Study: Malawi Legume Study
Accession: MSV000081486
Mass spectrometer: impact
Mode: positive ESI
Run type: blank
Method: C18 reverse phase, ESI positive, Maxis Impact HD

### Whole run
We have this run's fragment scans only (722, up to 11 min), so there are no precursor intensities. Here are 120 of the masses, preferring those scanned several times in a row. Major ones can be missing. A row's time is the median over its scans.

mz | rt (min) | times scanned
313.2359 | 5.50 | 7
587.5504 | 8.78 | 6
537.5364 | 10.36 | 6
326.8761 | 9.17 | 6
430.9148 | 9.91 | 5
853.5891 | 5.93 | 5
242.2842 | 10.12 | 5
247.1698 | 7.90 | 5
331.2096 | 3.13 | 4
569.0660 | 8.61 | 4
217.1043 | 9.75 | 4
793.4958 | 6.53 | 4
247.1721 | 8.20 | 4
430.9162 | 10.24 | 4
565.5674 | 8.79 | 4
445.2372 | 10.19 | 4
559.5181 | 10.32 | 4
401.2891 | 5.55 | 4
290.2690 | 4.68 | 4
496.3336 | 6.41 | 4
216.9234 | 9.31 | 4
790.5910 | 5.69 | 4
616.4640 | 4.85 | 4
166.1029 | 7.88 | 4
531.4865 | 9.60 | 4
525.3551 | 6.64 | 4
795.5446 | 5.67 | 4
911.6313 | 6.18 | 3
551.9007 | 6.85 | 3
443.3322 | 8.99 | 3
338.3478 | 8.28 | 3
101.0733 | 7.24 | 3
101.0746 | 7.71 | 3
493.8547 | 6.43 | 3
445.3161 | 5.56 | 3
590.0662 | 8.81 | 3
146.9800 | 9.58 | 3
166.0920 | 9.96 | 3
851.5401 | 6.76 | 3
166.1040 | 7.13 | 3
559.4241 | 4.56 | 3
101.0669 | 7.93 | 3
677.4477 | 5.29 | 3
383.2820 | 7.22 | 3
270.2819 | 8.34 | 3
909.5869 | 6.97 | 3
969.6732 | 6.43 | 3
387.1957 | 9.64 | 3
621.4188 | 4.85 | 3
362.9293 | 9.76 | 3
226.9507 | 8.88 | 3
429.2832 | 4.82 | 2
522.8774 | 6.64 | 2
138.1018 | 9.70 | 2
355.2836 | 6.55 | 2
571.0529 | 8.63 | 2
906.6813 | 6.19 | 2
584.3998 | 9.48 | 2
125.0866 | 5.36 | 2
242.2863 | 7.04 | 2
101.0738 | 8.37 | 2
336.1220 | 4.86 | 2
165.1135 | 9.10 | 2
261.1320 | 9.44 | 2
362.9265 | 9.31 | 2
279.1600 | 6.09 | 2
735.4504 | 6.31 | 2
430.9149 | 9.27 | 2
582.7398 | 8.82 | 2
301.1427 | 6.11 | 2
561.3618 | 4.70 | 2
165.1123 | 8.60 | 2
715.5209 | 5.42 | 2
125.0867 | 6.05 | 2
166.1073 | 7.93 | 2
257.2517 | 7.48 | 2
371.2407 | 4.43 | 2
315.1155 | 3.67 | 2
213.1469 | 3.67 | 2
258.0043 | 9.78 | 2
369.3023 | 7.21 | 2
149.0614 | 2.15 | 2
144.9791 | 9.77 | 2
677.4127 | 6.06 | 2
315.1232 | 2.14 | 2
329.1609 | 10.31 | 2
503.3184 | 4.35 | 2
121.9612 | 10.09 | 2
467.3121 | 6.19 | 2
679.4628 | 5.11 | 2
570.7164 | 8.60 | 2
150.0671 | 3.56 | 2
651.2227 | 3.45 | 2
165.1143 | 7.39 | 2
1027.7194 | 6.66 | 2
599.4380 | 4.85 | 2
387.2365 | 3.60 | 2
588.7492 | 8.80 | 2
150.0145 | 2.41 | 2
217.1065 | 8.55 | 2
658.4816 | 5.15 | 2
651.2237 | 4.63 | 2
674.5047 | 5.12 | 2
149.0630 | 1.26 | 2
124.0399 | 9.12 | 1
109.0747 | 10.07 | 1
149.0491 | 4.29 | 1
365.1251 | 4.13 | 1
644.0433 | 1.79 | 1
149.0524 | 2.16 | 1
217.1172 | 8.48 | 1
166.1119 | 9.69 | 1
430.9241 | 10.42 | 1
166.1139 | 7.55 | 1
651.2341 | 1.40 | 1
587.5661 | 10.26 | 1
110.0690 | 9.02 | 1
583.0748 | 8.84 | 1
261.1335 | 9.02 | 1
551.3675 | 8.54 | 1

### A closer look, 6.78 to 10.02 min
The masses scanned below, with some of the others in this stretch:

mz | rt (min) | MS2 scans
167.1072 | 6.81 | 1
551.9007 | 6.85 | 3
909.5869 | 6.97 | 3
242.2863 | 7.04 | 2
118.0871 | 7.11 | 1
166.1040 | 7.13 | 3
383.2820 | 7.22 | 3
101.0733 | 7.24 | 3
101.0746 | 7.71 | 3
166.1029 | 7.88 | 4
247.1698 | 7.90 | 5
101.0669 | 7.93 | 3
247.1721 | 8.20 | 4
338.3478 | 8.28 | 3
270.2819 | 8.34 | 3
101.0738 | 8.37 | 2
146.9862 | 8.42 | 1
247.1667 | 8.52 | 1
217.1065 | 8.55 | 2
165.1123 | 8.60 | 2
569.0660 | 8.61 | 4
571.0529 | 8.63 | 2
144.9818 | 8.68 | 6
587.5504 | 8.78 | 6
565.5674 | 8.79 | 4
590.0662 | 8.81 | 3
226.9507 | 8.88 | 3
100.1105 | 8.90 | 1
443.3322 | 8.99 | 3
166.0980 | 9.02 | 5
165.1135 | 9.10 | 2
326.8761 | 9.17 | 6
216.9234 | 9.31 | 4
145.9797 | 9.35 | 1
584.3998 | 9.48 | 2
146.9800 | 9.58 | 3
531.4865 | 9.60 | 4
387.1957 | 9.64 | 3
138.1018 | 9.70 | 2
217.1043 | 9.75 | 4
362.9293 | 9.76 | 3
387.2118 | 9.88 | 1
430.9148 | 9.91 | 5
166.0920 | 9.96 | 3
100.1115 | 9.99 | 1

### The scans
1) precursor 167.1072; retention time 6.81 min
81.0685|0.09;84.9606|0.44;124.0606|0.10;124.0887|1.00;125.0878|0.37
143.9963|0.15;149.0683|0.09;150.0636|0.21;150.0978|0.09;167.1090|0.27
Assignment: Likely formula C10H14O2 ([M+H]+, ion C10H15O2+).

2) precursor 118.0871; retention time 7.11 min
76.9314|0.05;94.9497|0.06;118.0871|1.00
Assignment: Ion formula probably C5H12NO2+. A better scan would help confirm this.

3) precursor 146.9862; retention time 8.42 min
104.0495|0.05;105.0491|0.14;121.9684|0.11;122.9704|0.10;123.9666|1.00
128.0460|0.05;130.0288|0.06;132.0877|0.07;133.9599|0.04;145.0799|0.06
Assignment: Likely inorganic or metal-containing ion.

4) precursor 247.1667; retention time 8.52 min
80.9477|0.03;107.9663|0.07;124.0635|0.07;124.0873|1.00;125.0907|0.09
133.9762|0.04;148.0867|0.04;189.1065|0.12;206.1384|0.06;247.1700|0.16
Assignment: Composition C12H19N6+; not identified further. A better scan would help confirm this.
Fragment ions: 124.0873: C6H10N3+

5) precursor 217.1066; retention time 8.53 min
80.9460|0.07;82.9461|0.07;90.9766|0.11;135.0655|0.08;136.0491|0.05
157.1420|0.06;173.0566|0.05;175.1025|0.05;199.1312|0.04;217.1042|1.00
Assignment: Likely inorganic or metal-containing ion. A better scan would help confirm this.

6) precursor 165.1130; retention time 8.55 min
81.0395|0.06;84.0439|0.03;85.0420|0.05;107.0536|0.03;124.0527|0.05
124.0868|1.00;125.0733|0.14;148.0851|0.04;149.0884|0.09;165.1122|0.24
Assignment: Ion formula probably C8H13N4+. A better scan would help confirm this.
Fragment ions: 124.0868: C6H10N3+ (C2H3N lost) | 165.1122: C8H13N4+ (precursor)

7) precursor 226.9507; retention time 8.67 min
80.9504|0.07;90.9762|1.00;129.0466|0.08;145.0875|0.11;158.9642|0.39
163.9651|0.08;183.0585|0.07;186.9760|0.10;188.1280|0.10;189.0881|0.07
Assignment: Likely salt cluster ion.

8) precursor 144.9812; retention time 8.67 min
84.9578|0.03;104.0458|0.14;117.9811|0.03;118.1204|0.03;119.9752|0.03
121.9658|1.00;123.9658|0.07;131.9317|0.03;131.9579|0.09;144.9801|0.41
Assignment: Likely inorganic or metal-containing ion. A better scan would help confirm this.

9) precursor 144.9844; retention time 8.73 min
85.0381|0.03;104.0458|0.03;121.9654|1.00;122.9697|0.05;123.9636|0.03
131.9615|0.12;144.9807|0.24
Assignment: Ion formula probably C5H2N2NaS+. A better scan would help confirm this. Much of the strong signal is not assigned to this ion.

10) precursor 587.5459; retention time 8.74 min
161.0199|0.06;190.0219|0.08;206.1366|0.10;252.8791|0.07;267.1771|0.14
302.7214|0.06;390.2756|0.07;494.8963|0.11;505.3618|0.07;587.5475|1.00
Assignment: Ion formula probably C36H72N2NaO2+. Another ion of the same compound would help confirm this.

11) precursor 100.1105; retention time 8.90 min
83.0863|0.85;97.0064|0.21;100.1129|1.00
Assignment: Composition C6H14N+; not identified further.
Fragment ions: 83.0863: C6H11+ (NH3 lost) | 100.1129: C6H14N+ (precursor)

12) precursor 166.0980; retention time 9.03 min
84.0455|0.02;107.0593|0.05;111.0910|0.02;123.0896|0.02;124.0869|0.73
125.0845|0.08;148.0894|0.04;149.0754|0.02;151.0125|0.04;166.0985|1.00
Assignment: Likely formula C8H11N3O ([M+H]+, ion C8H12N3O+).
Candidates for C8H11N3O [M+H]+, with the chance of each: N-(2,4-diaminophenyl)acetamide, CC(=O)Nc1ccc(N)cc1N, p=0.06 | CC(=O)Nc1ccc(C)c(N)n1 (in silico), p=0.05 | CC(=O)Nc1nc(N)ccc1C (in silico), p=0.04 | CC(=O)Nc1cc(C)cc(N)n1 (in silico), p=0.04 | none of these, p=0.81
Fragment ions: 107.0593: C6H7N2+ (C2H5NO lost) | 124.0869: C6H10N3+ (C2H2O lost) | 166.0985: C8H12N3O+ (precursor)

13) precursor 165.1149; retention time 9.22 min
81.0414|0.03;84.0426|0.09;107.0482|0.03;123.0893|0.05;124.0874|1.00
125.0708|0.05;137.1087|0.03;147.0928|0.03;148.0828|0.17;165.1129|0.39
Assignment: Composition C8H13N4+; not identified further.
Fragment ions: 124.0874: C6H10N3+ (C2H3N lost) | 165.1129: C8H13N4+ (precursor)

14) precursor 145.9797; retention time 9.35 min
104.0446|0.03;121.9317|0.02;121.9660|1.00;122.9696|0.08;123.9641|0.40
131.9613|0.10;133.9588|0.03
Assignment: Likely inorganic or metal-containing ion.

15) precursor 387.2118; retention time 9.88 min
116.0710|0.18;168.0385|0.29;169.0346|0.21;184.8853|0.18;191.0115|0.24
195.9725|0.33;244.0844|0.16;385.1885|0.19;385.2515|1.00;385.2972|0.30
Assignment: Small ions: 116.0710 C5H10NO2+.

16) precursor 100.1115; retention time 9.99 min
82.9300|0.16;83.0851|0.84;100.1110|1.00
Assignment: Ion formula probably C6H14N+. A better scan would help confirm this.
Fragment ions: 83.0851: C6H11+ (NH3 lost) | 100.1110: C6H14N+ (precursor)

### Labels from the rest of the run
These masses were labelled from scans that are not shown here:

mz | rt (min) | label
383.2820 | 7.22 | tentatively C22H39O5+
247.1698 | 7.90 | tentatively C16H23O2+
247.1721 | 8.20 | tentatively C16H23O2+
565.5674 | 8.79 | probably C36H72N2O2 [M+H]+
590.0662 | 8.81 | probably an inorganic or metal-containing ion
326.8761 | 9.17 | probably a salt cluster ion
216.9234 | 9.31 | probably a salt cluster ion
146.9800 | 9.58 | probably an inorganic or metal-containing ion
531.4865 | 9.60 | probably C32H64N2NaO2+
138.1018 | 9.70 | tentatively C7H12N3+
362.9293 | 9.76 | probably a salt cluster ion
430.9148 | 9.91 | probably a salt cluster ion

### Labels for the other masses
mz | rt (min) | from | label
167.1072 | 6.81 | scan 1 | probably C10H14O2 [M+H]+
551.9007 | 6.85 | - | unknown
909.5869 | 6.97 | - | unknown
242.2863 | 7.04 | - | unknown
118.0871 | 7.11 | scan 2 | tentatively C5H12NO2+
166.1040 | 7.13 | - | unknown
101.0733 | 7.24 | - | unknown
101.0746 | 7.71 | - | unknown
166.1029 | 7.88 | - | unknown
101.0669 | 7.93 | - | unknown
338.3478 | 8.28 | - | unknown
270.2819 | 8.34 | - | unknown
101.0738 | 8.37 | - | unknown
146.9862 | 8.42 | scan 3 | probably an inorganic or metal-containing ion
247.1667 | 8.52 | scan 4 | probably C12H19N6+
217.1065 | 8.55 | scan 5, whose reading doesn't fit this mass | unknown
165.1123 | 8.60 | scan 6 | tentatively C8H13N4+
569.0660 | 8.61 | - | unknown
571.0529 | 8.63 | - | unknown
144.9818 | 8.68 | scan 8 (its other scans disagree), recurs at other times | probably an inorganic or metal-containing ion (perhaps background, or a peak's tail)
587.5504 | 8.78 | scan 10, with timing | probably [M+Na]+ of the molecule that gives 565.5674 (C36H72N2O2)
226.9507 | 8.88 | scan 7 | probably a salt cluster ion
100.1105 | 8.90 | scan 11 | C6H14N+
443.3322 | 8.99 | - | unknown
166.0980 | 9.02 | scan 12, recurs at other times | probably C8H11N3O [M+H]+ (perhaps background, or a peak's tail)
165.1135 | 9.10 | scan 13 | C8H13N4+
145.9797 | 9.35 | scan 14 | probably an inorganic or metal-containing ion
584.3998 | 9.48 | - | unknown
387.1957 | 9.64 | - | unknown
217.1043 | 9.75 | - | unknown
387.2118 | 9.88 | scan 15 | unknown
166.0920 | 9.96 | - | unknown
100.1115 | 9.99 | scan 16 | tentatively C6H14N+

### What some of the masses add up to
- At 8.79 min, 2 masses probably come from one molecule, C36H72N2O2: 565.5674 [M+H]+ and 587.5504 [M+Na]+.